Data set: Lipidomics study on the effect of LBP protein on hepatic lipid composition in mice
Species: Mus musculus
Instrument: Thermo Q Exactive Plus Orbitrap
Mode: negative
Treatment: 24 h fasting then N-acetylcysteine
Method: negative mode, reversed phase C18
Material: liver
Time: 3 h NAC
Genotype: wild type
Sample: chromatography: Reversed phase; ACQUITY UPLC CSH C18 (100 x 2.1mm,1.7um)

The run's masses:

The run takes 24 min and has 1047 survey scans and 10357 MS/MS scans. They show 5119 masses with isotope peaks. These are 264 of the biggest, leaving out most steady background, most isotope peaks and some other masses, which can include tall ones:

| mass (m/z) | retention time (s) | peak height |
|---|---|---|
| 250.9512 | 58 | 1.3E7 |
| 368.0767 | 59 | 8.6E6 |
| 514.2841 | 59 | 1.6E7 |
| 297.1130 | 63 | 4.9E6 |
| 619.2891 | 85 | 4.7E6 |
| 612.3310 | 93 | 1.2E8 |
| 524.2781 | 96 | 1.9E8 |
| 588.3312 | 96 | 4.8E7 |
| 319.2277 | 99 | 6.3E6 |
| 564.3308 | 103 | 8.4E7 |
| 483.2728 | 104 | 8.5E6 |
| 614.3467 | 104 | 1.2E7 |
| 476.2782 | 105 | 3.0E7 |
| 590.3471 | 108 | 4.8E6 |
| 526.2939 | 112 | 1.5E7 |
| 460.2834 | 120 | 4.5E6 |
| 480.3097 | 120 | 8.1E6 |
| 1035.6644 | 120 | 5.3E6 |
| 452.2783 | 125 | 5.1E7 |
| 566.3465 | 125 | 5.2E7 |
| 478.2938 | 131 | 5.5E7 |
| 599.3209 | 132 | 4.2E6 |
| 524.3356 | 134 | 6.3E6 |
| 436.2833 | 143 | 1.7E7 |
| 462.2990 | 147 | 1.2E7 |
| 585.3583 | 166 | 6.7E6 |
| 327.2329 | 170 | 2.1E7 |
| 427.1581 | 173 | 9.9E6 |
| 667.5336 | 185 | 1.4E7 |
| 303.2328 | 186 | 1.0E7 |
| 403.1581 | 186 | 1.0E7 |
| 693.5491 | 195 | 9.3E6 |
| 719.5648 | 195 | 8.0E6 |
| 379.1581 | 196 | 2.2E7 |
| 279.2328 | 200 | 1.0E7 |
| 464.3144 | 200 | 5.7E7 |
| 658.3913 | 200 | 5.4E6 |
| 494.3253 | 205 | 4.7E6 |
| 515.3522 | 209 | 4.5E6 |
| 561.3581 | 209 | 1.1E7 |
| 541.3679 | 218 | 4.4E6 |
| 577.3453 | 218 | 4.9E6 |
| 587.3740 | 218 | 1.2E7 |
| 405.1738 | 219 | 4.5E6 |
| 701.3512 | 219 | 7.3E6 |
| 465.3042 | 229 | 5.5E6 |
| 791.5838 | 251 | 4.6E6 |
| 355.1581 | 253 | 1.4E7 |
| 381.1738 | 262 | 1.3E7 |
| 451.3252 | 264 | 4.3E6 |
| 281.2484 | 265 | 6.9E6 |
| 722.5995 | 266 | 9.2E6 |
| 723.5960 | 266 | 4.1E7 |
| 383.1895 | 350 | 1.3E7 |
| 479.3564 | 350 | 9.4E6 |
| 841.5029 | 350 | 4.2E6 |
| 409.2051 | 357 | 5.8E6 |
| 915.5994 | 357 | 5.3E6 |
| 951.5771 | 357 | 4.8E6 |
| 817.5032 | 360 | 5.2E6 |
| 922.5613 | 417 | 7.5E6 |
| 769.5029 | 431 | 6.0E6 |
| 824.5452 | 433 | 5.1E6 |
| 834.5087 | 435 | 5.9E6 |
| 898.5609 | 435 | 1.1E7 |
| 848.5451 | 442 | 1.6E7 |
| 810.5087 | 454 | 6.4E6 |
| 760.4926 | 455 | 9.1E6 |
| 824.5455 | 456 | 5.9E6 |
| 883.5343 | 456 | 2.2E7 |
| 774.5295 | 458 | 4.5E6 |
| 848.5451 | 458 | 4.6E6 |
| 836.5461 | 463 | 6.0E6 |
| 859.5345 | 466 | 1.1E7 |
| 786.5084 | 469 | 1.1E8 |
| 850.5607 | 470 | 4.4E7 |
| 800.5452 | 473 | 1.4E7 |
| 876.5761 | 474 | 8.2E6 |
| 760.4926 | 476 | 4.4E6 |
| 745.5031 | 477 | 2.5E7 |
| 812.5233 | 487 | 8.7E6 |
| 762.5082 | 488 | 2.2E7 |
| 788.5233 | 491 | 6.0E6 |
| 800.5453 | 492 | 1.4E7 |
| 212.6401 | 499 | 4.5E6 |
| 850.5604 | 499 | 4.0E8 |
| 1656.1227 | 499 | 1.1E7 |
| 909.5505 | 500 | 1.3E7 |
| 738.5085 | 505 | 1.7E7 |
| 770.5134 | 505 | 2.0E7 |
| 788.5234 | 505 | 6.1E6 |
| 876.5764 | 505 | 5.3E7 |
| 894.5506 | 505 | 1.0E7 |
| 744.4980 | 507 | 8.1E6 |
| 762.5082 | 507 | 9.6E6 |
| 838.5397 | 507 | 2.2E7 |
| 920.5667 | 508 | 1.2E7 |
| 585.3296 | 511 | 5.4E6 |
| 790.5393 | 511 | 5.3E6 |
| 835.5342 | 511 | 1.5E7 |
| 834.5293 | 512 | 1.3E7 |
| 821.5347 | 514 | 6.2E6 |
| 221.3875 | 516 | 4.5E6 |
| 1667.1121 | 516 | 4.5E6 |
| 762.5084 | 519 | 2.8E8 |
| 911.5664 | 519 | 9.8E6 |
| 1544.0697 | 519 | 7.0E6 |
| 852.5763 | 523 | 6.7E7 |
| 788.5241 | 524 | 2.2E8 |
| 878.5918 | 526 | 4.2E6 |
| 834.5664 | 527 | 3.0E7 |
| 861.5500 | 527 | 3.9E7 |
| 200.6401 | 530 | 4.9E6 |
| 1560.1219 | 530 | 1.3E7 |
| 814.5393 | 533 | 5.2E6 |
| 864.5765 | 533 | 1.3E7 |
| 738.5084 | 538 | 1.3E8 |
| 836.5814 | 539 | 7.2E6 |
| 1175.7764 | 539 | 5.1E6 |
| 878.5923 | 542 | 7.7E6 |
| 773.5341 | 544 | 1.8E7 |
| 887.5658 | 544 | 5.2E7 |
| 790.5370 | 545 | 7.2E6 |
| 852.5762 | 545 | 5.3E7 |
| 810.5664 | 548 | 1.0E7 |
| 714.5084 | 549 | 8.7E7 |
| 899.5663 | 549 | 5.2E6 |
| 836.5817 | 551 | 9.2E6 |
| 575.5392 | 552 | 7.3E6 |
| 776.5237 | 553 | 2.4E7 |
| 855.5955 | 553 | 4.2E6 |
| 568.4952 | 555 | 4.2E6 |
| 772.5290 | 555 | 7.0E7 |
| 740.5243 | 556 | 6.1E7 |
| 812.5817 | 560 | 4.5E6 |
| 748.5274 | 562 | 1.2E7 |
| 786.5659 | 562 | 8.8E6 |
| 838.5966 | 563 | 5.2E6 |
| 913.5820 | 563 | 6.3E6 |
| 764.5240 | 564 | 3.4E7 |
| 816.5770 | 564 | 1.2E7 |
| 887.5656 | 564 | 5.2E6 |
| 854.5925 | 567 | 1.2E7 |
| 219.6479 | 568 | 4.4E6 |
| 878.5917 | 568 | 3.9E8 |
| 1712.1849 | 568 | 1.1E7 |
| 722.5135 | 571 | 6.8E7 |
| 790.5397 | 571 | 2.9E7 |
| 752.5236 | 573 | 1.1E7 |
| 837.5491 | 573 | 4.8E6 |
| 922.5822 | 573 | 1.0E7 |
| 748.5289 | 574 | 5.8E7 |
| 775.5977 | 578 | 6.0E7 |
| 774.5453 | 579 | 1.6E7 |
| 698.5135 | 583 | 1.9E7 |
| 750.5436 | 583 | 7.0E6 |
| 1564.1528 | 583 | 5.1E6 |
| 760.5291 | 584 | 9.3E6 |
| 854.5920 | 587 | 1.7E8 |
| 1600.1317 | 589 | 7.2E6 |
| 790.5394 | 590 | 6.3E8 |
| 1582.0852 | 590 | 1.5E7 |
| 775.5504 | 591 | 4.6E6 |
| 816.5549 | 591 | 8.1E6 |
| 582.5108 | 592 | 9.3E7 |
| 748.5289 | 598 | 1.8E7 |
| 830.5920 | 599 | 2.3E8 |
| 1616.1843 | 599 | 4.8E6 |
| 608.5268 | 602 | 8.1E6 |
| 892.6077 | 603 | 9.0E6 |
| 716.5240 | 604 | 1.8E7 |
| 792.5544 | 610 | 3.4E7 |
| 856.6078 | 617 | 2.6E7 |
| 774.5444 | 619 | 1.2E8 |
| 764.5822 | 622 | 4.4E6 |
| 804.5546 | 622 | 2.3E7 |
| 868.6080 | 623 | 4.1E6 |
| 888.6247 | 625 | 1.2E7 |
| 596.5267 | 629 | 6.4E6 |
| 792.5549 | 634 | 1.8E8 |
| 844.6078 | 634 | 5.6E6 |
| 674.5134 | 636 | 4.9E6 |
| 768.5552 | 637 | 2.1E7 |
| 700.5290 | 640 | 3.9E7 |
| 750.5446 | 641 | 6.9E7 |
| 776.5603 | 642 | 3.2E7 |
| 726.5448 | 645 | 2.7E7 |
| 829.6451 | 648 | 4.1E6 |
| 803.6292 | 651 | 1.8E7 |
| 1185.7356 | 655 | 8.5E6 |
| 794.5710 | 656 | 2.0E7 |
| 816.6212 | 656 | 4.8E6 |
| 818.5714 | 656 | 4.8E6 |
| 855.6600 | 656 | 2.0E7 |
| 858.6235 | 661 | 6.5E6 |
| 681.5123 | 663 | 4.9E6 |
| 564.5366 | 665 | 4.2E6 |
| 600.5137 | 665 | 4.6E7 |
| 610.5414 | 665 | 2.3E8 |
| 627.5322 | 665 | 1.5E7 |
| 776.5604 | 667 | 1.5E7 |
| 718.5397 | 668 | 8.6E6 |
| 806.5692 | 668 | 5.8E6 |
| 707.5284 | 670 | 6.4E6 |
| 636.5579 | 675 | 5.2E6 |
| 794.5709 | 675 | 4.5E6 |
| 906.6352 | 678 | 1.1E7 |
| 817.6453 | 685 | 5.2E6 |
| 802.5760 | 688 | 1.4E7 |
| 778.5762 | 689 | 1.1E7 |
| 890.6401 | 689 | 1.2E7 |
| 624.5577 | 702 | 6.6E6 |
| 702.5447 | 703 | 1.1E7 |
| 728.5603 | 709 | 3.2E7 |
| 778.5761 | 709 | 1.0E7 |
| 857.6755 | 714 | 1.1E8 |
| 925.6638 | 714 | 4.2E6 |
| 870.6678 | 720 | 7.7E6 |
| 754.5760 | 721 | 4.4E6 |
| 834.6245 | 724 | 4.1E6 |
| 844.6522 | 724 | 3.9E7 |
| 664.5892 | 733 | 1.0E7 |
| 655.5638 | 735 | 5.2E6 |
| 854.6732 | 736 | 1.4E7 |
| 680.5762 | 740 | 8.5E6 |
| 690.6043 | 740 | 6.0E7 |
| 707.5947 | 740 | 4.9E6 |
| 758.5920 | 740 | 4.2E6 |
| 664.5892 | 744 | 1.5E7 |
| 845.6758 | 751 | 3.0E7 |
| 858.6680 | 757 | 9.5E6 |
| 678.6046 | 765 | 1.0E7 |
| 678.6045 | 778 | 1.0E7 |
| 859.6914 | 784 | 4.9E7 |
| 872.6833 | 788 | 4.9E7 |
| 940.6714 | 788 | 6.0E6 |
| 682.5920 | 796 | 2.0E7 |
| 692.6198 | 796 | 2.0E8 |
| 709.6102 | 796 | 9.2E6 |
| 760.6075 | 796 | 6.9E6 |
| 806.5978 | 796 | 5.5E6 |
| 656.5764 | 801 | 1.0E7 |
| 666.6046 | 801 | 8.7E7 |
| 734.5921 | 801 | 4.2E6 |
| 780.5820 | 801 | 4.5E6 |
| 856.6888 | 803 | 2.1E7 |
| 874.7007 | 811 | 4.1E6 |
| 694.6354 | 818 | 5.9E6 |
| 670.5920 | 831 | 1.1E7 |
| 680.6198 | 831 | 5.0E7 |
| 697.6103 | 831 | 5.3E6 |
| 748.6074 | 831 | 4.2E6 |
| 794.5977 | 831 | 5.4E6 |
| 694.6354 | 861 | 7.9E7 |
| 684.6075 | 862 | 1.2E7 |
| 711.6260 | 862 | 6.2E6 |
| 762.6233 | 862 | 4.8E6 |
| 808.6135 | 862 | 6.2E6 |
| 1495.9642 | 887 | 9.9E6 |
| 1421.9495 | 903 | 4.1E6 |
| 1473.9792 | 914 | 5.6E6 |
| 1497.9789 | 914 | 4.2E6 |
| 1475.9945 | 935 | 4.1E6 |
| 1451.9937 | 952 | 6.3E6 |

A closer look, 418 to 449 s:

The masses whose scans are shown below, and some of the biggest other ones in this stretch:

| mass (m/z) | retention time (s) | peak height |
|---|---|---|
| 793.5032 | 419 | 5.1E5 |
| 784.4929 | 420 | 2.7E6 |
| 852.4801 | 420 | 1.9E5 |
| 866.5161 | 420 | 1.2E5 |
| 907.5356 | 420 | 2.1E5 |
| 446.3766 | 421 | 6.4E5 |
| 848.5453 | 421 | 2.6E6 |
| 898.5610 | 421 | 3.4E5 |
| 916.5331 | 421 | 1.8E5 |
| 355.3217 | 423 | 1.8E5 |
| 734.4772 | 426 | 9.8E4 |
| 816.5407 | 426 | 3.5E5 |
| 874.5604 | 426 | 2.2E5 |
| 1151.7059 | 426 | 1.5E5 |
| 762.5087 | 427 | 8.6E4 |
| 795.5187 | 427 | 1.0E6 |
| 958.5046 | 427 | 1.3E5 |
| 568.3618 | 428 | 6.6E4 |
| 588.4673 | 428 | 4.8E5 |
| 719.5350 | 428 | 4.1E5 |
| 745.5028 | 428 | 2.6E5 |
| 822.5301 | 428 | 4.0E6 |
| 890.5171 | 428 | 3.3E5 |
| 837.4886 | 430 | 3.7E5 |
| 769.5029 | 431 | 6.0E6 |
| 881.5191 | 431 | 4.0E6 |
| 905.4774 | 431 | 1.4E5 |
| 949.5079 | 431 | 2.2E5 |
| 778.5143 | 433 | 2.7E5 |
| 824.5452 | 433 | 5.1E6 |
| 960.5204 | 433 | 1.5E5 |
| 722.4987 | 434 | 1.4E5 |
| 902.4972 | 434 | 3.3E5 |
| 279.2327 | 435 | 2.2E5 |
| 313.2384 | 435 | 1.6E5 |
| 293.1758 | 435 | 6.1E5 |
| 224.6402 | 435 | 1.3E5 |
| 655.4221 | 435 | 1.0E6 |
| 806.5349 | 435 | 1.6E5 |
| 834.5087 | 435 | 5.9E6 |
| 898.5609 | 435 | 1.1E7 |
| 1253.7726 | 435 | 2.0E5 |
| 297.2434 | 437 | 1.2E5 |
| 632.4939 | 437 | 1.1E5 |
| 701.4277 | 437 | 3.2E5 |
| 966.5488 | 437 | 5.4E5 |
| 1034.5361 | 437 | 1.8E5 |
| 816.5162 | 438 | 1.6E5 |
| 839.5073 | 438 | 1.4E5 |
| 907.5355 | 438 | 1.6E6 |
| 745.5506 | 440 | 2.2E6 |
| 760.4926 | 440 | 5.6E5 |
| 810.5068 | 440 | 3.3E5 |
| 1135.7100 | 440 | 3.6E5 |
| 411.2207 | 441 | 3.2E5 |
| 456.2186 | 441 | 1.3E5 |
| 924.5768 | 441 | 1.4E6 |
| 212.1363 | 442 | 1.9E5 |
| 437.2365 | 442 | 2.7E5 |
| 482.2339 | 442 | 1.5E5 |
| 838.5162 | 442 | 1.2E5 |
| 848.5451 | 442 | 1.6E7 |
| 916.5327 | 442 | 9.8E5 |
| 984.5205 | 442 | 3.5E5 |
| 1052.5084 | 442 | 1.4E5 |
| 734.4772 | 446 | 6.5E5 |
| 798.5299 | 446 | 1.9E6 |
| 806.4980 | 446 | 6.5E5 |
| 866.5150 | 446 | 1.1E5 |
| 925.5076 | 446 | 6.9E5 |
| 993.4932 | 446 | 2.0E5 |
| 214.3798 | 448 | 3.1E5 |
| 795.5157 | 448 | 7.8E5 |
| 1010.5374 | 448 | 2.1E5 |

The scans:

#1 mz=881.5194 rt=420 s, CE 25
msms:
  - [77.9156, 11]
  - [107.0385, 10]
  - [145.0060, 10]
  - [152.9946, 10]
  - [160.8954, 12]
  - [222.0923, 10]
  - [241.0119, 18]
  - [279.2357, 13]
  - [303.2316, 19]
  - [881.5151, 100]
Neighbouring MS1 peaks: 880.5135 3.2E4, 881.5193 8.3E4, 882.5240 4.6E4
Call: Best ion formula, uncertain: C47H78O13P-.

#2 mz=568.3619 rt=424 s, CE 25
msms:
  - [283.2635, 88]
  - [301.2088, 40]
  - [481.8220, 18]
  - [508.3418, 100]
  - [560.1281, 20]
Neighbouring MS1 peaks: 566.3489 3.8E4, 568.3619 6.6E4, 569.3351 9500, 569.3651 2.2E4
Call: Lipid: LPC 18:0 (C26H54NO7P, [M+HCOO]-).
Peak assignments:
- 283.2635: C18H35O2-
- 508.3418: C25H51NO7P-

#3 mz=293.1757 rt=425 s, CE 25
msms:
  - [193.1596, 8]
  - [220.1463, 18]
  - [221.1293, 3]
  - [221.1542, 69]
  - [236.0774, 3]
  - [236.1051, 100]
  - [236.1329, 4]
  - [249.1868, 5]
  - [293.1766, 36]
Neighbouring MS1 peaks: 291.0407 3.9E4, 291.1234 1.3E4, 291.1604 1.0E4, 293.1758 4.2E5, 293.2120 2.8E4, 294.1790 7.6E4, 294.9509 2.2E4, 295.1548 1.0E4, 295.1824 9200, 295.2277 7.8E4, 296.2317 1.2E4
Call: The ion is C17H25O4-.
Peak assignments:
- 193.1596: C13H21O-
- 220.1463: C14H20O2-•
- 221.1542: C14H21O2-
- 236.1051: C13H16O4-•
- 249.1868: C16H25O2-
- 293.1766: C17H25O4- precursor

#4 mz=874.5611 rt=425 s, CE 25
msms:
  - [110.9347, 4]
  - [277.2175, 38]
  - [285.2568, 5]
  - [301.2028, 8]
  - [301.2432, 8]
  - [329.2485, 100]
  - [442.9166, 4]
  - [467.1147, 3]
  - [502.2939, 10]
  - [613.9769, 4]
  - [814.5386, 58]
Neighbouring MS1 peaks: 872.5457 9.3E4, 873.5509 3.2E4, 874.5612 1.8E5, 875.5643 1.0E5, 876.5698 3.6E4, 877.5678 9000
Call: Lipid: PC 18:3_22:5 (C48H80NO8P, [M+HCOO]-).
Peak assignments:
- 277.2175: C18H29O2-
- 329.2485: C22H33O2-
- 502.2939: C25H45NO7P-
- 814.5386: C47H77NO8P-

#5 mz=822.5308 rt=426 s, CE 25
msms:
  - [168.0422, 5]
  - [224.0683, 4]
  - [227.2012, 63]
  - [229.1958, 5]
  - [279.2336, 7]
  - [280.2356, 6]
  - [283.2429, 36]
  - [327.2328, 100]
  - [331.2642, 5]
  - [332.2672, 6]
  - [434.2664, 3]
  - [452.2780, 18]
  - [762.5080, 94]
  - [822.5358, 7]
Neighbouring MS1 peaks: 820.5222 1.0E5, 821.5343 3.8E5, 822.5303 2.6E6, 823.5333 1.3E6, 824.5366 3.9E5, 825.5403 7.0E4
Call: Fragments are those of a phosphatidylcholine. Mass fits PC 14:0_22:6, C44H76NO8P, as [M+HCOO]-. Double-bond positions are not determined.
Peak assignments:
- 168.0422: C4H11NO4P-
- 227.2012: C14H27O2-
- 229.1958: C17H25-
- 279.2336: C18H31O2-
- 283.2429: C21H31-
- 327.2328: C22H31O2-
- 331.2642: C22H35O2-
- 452.2780: C21H43NO7P-
- 762.5080: C43H73NO8P-
- 822.5358: C45H77NO10P- precursor

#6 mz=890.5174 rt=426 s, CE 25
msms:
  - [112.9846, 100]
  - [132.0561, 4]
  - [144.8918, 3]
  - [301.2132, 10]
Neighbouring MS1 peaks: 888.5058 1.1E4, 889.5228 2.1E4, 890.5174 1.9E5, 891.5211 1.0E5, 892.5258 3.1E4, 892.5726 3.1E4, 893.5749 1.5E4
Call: Comes out with scan 5, and together they fit one molecule, C44H76NO8P, as [M+HCOO]- there and [M+HCOO+HCOONa]- here. That would make the ion C46H78NNaO12P-.
Peak assignments:
- 112.9846: C2H2NaO4-

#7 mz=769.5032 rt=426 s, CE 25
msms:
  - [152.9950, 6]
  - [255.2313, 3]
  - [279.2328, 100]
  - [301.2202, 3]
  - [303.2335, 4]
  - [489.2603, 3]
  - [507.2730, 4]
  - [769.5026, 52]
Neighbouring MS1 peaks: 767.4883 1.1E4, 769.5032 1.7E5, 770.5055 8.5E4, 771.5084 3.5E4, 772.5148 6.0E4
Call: Level 3: PG 18:2_18:2 | C42H75O10P | [M-H]-.
Peak assignments:
- 152.9950: C3H6O5P-
- 279.2328: C18H31O2-
- 769.5026: C42H74O10P- precursor

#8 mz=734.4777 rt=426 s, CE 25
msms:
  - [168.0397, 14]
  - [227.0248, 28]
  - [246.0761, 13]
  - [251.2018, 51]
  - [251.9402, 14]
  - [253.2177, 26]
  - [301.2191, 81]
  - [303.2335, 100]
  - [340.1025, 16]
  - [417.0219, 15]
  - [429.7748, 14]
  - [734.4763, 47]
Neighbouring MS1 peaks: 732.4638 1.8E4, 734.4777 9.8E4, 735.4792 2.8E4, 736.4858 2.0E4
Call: C41H69NO8P-; most likely C41H70NO8P as [M-H]-. No structure assigned.
Peak assignments:
- 246.0761: C13H12NO4-
- 251.2018: C16H27O2-
- 253.2177: C16H29O2-
- 303.2335: C20H31O2-
- 734.4763: C41H69NO8P- precursor

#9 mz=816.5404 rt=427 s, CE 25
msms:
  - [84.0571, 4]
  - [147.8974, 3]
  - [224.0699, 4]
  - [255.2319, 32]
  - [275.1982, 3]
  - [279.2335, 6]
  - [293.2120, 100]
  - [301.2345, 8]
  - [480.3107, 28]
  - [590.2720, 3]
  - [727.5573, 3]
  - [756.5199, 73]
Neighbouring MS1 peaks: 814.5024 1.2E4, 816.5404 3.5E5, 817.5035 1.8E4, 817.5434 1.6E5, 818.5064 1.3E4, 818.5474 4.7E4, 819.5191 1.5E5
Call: C43H79NO11P-; most likely C42H78NO9P as [M+HCOO]-. No structure assigned.
Peak assignments:
- 255.2319: C16H31O2-
- 279.2335: C18H31O2-
- 293.2120: C18H29O3-
- 756.5199: C41H75NO9P-

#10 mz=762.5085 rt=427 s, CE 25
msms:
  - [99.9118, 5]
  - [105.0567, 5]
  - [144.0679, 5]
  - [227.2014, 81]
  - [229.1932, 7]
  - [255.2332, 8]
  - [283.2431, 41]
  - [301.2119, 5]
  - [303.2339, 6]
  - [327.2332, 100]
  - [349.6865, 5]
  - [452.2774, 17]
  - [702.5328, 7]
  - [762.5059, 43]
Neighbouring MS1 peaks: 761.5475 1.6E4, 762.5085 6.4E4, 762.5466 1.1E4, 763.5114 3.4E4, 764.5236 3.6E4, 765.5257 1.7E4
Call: Elutes with scan 5, which has this ion among its fragments, so it may be a piece formed before the scan. From this scan alone: C43H73NO8P-; most likely C43H74NO8P as [M-H]-. No structure assigned. Likely class: Glycerophospholipids.
Structure candidates for C43H74NO8P [M-H]-, most likely first:
- CCC=CCC=CCC=CCC=CCC=CCC=CCCC(=O)OC(COC(=O)CCCCCCCCCCCCC)COP(=O)(O)OCCN(C)C, p=17%
- CCC=CCC=CCC=CCC=CCC=CCC=CCCC(=O)OCC(COP(=O)(O)OCCN(C)C)OC(=O)CCCCCCCCCCCCC, p=15%
- other, p=68%
Peak assignments:
- 227.2014: C14H27O2-
- 255.2332: C16H31O2-
- 283.2431: C21H31-
- 327.2332: C22H31O2-
- 452.2774: C21H43NO7P-
- 762.5059: C43H73NO8P- precursor

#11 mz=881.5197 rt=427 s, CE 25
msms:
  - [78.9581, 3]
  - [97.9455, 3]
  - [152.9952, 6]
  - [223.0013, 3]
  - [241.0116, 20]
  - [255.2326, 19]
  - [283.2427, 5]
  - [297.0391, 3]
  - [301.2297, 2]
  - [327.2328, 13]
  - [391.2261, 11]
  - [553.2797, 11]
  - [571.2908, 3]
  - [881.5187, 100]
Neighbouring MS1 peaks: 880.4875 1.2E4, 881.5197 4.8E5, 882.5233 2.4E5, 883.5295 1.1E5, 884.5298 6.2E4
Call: The fragments point to phosphatidylinositol: PI 16:0_22:6, C47H79O13P, [M-H]-.
Peak assignments:
- 78.9581: O3P-
- 152.9952: C3H6O5P-
- 223.0013: C6H8O7P-
- 241.0116: C6H10O8P-
- 255.2326: C16H31O2-
- 283.2427: C21H31-
- 327.2328: C22H31O2-
- 391.2261: C19H36O6P-
- 571.2908: C32H43O9-
- 881.5187: C47H78O13P- precursor

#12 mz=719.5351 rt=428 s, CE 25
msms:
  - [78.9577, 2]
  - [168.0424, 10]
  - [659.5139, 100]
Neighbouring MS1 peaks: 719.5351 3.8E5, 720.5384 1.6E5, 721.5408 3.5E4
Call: SM 32:1;O2, C37H75N2O6P, [M+HCOO]-; sphingomyelin by its class-specific fragments.
Peak assignments:
- 168.0424: C4H11NO4P-
- 659.5139: C36H72N2O6P-

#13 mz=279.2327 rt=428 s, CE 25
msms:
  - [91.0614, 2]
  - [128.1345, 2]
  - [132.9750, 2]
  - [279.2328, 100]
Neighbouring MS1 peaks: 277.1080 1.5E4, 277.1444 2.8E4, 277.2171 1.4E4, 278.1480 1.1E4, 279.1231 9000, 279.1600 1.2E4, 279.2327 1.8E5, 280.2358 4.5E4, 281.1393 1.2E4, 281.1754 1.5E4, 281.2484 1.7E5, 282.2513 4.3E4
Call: The ion is C18H31O2-. May be an in-source fragment.

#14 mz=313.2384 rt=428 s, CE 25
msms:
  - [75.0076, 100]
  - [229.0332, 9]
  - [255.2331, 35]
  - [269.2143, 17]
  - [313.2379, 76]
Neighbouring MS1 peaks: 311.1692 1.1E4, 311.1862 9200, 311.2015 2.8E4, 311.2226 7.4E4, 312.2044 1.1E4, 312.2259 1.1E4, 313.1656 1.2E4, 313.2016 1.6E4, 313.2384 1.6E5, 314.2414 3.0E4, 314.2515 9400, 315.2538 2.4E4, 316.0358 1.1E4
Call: C18H33O4-; most likely C18H34O4 as [M-H]-. No structure assigned.

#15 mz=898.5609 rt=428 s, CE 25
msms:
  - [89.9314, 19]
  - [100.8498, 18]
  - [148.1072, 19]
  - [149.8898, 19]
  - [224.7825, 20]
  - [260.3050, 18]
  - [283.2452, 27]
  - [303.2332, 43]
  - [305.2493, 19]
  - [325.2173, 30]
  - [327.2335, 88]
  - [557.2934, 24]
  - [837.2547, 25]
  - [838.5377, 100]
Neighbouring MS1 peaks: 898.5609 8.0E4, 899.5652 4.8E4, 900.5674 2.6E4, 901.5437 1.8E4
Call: The fragments point to phosphatidylcholine: PC 20:4_22:6, C50H80NO8P, [M+HCOO]-.
Peak assignments:
- 303.2332: C20H31O2-
- 305.2493: C20H33O2-
- 325.2173: C22H29O2-
- 327.2335: C22H31O2-
- 838.5377: C49H77NO8P-

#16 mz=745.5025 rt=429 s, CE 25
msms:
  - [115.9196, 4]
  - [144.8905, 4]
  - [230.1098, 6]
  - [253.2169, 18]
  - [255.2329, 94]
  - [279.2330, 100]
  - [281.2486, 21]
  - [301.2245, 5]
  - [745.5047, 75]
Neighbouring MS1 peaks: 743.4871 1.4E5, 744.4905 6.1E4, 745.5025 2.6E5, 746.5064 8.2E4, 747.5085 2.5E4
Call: Best ion formula, uncertain: C40H74O10P-.
Peak assignments:
- 253.2169: C16H29O2-
- 255.2329: C16H31O2-
- 279.2330: C18H31O2-
- 281.2486: C18H33O2-
- 745.5047: C40H74O10P- precursor

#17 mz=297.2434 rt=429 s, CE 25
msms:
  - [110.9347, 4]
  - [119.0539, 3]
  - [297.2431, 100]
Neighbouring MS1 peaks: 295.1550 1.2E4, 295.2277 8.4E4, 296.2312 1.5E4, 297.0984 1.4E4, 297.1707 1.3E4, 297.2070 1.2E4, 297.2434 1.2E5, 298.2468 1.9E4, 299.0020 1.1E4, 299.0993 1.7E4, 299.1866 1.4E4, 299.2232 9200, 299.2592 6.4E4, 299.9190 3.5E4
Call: Best ion formula, uncertain: C18H33O3-. This scan alone may not settle the call.

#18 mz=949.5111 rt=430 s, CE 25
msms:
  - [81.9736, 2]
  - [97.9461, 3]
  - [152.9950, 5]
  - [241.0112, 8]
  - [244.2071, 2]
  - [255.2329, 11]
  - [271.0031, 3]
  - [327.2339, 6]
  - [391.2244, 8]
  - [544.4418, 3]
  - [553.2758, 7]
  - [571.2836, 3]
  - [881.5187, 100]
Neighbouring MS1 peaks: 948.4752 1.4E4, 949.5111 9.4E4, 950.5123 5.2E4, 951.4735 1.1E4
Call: Elutes with scan 11, and the two masses fit one molecule, C47H79O13P, as [M-H]- there and [M-H+HCOONa]- here. Going by this scan only: A weak lead: PI 40:9, C49H77O13P, [M+HCOO]-. This scan alone may not settle the call.
Peak assignments:
- 152.9950: C3H6O5P-
- 241.0112: C6H10O8P-
- 255.2329: C16H31O2-
- 391.2244: C19H36O6P-

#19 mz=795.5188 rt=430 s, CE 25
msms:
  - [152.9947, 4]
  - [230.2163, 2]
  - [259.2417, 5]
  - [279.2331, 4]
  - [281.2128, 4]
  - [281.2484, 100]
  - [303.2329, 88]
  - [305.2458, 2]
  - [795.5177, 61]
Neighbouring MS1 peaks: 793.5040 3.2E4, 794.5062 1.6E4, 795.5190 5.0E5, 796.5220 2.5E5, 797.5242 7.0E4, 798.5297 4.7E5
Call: phosphatidylglycerol (or its isomer BMP); PG 18:1_20:4; C44H77O10P; [M-H]-.
Peak assignments:
- 281.2484: C18H33O2-
- 303.2329: C20H31O2-
- 795.5177: C44H76O10P- precursor

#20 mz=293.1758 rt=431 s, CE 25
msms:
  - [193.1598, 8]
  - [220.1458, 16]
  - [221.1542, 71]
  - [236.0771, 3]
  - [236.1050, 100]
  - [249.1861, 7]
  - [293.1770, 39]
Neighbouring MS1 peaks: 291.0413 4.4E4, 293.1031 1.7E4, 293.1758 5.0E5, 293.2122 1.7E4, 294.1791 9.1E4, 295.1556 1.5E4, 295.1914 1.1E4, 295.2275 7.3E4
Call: The ion is C17H25O4-.
Peak assignments:
- 193.1598: C13H21O-
- 220.1458: C14H20O2-•
- 221.1542: C14H21O2-
- 236.1050: C13H16O4-•
- 249.1861: C16H25O2-
- 293.1770: C17H25O4- precursor

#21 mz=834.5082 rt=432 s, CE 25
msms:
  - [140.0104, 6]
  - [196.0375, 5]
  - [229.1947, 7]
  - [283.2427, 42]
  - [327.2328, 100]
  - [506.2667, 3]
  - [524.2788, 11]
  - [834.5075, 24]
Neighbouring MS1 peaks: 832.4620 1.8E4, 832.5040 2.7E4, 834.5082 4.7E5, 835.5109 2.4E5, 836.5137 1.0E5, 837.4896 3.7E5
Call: [M-H]- of PE 22:6_22:6, C49H74NO8P (rule-based lipid annotation).
Peak assignments:
- 196.0375: C5H11NO5P-
- 283.2427: C21H31-
- 327.2328: C22H31O2-
- 834.5075: C49H73NO8P- precursor

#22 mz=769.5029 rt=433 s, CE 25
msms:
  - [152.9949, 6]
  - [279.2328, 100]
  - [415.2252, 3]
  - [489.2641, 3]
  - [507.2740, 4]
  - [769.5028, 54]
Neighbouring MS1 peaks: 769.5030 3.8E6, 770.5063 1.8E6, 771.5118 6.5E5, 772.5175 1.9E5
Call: phosphatidylglycerol (or its isomer BMP); PG 18:2_18:2; C42H75O10P; [M-H]-.
Peak assignments:
- 152.9949: C3H6O5P-
- 279.2328: C18H31O2-
- 769.5028: C42H74O10P- precursor

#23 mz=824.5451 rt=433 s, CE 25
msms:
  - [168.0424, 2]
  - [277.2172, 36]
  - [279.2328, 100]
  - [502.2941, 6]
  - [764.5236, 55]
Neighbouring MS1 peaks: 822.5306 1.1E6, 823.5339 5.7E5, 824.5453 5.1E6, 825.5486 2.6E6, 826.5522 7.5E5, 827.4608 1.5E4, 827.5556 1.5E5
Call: Lipid: PC 18:2_18:3 (C44H78NO8P, [M+HCOO]-).
Peak assignments:
- 277.2172: C18H29O2-
- 279.2328: C18H31O2-
- 502.2941: C25H45NO7P-
- 764.5236: C43H75NO8P-

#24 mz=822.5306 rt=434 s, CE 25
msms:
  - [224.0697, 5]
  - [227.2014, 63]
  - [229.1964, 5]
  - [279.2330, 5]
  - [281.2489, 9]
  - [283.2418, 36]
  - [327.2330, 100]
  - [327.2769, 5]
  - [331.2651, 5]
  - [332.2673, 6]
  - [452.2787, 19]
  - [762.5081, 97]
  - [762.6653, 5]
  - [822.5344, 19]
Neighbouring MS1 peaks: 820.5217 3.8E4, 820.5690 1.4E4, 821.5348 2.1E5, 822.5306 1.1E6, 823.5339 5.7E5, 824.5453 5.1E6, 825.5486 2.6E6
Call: Fragments are those of a phosphatidylcholine. Mass fits PC 14:0_22:6, C44H76NO8P, as [M+HCOO]-.
Peak assignments:
- 224.0697: C7H15NO5P-
- 227.2014: C14H27O2-
- 229.1964: C17H25-
- 279.2330: C18H31O2-
- 281.2489: C18H33O2-
- 327.2330: C22H31O2-
- 452.2787: C21H43NO7P-
- 762.5081: C43H73NO8P-
- 822.5344: C45H77NO10P- precursor

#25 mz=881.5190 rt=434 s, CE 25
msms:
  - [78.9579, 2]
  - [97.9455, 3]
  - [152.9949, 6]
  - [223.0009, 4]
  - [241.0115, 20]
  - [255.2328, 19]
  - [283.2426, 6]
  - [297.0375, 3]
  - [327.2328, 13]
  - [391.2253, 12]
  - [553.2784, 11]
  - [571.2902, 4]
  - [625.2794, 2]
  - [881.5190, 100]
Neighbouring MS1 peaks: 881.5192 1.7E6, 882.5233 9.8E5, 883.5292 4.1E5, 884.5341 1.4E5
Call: Level 3: PI 16:0_22:6 | C47H79O13P | [M-H]-.
Peak assignments:
- 152.9949: C3H6O5P-
- 223.0009: C6H8O7P-
- 241.0115: C6H10O8P-
- 255.2328: C16H31O2-
- 283.2426: C21H31-
- 297.0375: C9H14O9P-
- 327.2328: C22H31O2-
- 391.2253: C19H36O6P-
- 553.2784: C25H46O11P-
- 571.2902: C32H43O9-
- 625.2794: C31H46O11P-
- 881.5190: C47H78O13P- precursor

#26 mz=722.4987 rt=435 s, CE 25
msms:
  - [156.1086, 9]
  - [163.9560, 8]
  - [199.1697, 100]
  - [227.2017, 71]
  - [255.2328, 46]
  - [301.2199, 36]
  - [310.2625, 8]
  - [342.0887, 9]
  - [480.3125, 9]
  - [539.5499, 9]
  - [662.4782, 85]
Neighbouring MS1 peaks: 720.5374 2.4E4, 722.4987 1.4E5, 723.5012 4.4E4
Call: phosphatidylcholine; PC 28:0; C36H72NO8P; [M+HCOO]-.
Peak assignments:
- 199.1697: C12H23O2-
- 227.2017: C14H27O2-
- 255.2328: C16H31O2-

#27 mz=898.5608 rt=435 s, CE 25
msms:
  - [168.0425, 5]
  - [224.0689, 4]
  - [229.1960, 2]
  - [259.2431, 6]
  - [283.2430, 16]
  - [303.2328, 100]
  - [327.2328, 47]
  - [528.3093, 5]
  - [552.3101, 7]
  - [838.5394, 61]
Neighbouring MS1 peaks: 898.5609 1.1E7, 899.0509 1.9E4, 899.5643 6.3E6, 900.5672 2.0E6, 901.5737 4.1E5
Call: [M+HCOO]- of PC 20:4_22:6, C50H80NO8P (rule-based lipid annotation). Double-bond positions are not determined.
Peak assignments:
- 168.0425: C4H11NO4P-
- 259.2431: C19H31-
- 283.2430: C21H31-
- 303.2328: C20H31O2-
- 327.2328: C22H31O2-
- 528.3093: C27H47NO7P-
- 552.3101: C29H47NO7P-
- 838.5394: C49H77NO8P-

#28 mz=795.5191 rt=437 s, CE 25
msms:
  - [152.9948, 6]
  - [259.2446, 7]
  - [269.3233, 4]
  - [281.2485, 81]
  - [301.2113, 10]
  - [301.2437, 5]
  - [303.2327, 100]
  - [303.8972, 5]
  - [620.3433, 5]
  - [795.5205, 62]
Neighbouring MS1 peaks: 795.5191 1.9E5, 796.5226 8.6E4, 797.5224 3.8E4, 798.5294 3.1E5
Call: phosphatidylglycerol (or its isomer BMP); PG 18:1_20:4; C44H77O10P; [M-H]-. Double-bond positions are not determined.
Peak assignments:
- 152.9948: C3H6O5P-
- 281.2485: C18H33O2-
- 303.2327: C20H31O2-
- 795.5205: C44H76O10P- precursor

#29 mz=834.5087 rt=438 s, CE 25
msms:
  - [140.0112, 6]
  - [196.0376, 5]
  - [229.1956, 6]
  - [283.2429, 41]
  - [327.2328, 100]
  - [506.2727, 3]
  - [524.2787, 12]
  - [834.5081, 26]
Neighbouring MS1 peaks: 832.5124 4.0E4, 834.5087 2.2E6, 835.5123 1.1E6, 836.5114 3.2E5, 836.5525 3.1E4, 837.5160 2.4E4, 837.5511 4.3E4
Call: phosphatidylethanolamine; PE 22:6_22:6; C49H74NO8P; [M-H]-.
Peak assignments:
- 140.0112: C2H7NO4P-
- 196.0376: C5H11NO5P-
- 229.1956: C17H25-
- 283.2429: C21H31-
- 327.2328: C22H31O2-
- 834.5081: C49H73NO8P- precursor

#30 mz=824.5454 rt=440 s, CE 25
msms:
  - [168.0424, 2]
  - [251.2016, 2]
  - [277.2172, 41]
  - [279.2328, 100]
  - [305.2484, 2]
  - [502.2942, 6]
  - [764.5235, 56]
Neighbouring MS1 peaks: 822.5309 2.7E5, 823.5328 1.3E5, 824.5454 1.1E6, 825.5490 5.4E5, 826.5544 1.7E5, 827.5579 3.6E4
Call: Level 3: PC 18:2_18:3 | C44H78NO8P | [M+HCOO]-.
Peak assignments:
- 277.2172: C18H29O2-
- 279.2328: C18H31O2-
- 502.2942: C25H45NO7P-
- 764.5235: C43H75NO8P-

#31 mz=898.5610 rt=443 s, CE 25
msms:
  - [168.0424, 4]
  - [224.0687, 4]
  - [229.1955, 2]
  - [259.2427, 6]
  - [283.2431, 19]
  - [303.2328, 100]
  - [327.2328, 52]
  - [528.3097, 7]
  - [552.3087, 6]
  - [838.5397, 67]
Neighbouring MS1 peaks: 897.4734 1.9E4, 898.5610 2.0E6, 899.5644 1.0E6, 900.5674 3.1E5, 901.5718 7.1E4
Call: Lipid: PC 20:4_22:6 (C50H80NO8P, [M+HCOO]-).
Peak assignments:
- 168.0424: C4H11NO4P-
- 259.2427: C19H31-
- 283.2431: C21H31-
- 303.2328: C20H31O2-
- 327.2328: C22H31O2-
- 528.3097: C27H47NO7P-
- 552.3087: C29H47NO7P-
- 838.5397: C49H77NO8P-

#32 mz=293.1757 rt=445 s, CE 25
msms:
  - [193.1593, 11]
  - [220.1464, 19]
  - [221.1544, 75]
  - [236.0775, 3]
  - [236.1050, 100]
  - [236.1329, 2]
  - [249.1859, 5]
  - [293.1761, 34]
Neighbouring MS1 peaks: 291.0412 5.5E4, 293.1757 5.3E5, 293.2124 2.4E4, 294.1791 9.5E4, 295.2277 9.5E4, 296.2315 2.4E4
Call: The ion is C17H25O4-.
Peak assignments:
- 193.1593: C13H21O-
- 220.1464: C14H20O2-•
- 221.1544: C14H21O2-
- 236.1050: C13H16O4-•
- 249.1859: C16H25O2-
- 293.1761: C17H25O4- precursor

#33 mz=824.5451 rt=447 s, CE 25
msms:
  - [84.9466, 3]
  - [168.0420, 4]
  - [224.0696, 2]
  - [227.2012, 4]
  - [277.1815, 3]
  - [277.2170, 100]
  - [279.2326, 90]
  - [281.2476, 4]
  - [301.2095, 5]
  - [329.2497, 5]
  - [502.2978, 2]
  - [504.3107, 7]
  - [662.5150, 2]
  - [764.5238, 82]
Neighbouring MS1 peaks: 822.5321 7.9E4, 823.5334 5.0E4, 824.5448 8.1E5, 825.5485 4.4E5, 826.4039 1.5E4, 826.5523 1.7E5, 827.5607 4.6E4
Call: phosphatidylcholine; PC 18:2_18:3; C44H78NO8P; [M+HCOO]-.
Peak assignments:
- 277.2170: C18H29O2-
- 279.2326: C18H31O2-
- 281.2476: C18H33O2-
- 764.5238: C43H75NO8P-

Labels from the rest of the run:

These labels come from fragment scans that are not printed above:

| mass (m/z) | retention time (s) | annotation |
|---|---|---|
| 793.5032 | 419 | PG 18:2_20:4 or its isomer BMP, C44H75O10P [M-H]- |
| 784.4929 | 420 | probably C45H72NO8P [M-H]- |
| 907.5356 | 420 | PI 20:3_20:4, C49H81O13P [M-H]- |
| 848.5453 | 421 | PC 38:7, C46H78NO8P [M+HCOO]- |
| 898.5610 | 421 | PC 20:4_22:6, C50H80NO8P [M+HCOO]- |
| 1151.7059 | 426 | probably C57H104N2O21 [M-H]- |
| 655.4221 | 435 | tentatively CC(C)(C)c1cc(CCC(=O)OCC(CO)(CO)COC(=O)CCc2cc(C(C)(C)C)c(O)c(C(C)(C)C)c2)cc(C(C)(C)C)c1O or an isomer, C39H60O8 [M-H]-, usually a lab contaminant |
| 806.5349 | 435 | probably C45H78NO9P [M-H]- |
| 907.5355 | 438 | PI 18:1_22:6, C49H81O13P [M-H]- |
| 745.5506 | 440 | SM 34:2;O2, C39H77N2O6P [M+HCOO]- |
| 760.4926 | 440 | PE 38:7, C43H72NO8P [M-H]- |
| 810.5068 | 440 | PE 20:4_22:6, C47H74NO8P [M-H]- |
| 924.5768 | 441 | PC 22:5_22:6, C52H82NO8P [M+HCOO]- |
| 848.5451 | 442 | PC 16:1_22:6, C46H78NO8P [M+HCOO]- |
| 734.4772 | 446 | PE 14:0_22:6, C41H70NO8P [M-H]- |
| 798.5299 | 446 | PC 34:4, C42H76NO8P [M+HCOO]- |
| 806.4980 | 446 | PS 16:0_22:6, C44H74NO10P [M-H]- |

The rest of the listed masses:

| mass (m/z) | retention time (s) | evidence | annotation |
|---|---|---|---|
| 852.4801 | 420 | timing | probably [M-H+HCOONa]- of the molecule that gives 784.4929 (C45H72NO8P) |
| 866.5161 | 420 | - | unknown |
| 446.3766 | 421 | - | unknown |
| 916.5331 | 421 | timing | probably [M+HCOO+HCOONa]- of the molecule that gives 848.5453 (PC 38:7) |
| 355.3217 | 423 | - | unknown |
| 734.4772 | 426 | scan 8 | probably C41H70NO8P [M-H]- |
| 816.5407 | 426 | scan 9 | probably C42H78NO9P [M+HCOO]- |
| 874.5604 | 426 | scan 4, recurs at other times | PC 18:3_22:5, C48H80NO8P [M+HCOO]- (perhaps background, or a peak's tail) |
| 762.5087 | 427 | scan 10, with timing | C43H73NO8P-, probably an in-source fragment of the molecule that gives 822.5301 (PC 14:0_22:6) |
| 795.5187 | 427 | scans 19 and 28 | PG 18:1_20:4 or its isomer BMP, C44H77O10P [M-H]- |
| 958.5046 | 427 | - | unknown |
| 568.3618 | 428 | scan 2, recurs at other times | LPC 18:0, C26H54NO7P [M+HCOO]- (perhaps background, or a peak's tail) |
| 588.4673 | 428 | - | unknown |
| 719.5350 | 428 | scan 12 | SM 32:1;O2, C37H75N2O6P [M+HCOO]- |
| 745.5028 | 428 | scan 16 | tentatively C40H74O10P- |
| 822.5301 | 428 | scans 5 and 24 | PC 14:0_22:6, C44H76NO8P [M+HCOO]- |
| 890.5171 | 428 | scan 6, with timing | probably [M+HCOO+HCOONa]- of the molecule that gives 822.5301 (PC 14:0_22:6) |
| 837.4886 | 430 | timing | probably [M-H+HCOONa]- of the molecule that gives 769.5029 (PG 18:2_18:2 or its isomer BMP) |
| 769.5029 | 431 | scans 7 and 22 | PG 18:2_18:2 or its isomer BMP, C42H75O10P [M-H]- |
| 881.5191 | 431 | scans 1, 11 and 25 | PI 16:0_22:6, C47H79O13P [M-H]- |
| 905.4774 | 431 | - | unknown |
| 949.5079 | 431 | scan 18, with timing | tentatively PI 40:9, C49H77O13P [M+HCOO]-, though it may just be [M-H+HCOONa]- of the molecule that gives 881.5191 (PI 16:0_22:6) |
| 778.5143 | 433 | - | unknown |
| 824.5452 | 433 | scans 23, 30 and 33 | PC 18:2_18:3, C44H78NO8P [M+HCOO]- |
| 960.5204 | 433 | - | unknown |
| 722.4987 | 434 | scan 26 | PC 28:0, C36H72NO8P [M+HCOO]- |
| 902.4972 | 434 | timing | probably [M-H+HCOONa]- of the molecule that gives 834.5087 (PE 22:6_22:6) |
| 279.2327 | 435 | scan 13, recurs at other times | probably C18H31O2- (perhaps background, or a peak's tail) |
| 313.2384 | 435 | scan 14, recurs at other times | probably C18H34O4 [M-H]- (perhaps background, or a peak's tail) |
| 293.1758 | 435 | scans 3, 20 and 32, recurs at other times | C17H25O4- (perhaps background, or a peak's tail) |
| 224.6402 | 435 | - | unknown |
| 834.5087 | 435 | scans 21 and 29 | PE 22:6_22:6, C49H74NO8P [M-H]- |
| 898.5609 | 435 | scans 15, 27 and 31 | PC 20:4_22:6, C50H80NO8P [M+HCOO]- |
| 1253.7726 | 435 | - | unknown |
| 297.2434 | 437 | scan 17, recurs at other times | tentatively C18H33O3- (perhaps background, or a peak's tail) |
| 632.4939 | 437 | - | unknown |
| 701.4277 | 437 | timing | probably [M+HCOO]- of the molecule that gives 655.4221 (C39H60O8), usually a lab contaminant |
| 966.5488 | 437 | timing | probably [M+HCOO+HCOONa]- of the molecule that gives 898.5609 (PC 20:4_22:6) |
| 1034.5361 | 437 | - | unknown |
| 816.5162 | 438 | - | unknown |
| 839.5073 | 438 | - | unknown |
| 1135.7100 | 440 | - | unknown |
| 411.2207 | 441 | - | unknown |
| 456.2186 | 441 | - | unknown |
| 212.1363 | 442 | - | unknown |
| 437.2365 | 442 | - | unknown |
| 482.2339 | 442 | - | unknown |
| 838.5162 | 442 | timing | probably [M+Cl]- of the molecule that gives 848.5451 (PC 16:1_22:6) |
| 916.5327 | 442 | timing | probably [M+HCOO+HCOONa]- of the molecule that gives 848.5451 (PC 16:1_22:6) |
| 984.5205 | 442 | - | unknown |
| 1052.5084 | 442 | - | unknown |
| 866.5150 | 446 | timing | probably [M+HCOO+HCOONa]- of the molecule that gives 798.5299 (PC 34:4) |
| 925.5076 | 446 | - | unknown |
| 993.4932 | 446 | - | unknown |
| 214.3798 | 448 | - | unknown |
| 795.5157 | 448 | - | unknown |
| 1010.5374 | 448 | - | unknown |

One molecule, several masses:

- At 420 s, 2 masses probably come from one molecule, C45H72NO8P: 784.4929 [M-H]- and 852.4801 [M-H+HCOONa]-.
- At 421 s, 2 masses probably come from one molecule, PC 38:7 (C46H78NO8P): 848.5453 [M+HCOO]- and 916.5331 [M+HCOO+HCOONa]-.
- At 428 s, 3 masses probably come from one molecule, PC 14:0_22:6 (C44H76NO8P): 822.5301 [M+HCOO]-, 890.5171 [M+HCOO+HCOONa]- and 762.5087 fragment.
- At 431 s, 2 masses probably come from one molecule, PG 18:2_18:2 or its isomer BMP (C42H75O10P): 769.5029 [M-H]- and 837.4886 [M-H+HCOONa]-.
- At 435 s, 2 masses probably come from one molecule, PC 20:4_22:6 (C50H80NO8P): 898.5609 [M+HCOO]- and 966.5488 [M+HCOO+HCOONa]-.
- At 435 s, 2 masses probably come from one molecule, PE 22:6_22:6 (C49H74NO8P): 834.5087 [M-H]- and 902.4972 [M-H+HCOONa]-.
- At 435 s, 2 masses probably come from one molecule, tentatively CC(C)(C)c1cc(CCC(=O)OCC(CO)(CO)COC(=O)CCc2cc(C(C)(C)C)c(O)c(C(C)(C)C)c2)cc(C(C)(C)C)c1O or an isomer (C39H60O8), usually a lab contaminant: 655.4221 [M-H]- and 701.4277 [M+HCOO]-.
- At 442 s, 3 masses probably come from one molecule, PC 16:1_22:6 (C46H78NO8P): 848.5451 [M+HCOO]-, 838.5162 [M+Cl]- and 916.5327 [M+HCOO+HCOONa]-.
- At 446 s, 2 masses probably come from one molecule, PC 34:4 (C42H76NO8P): 798.5299 [M+HCOO]- and 866.5150 [M+HCOO+HCOONa]-.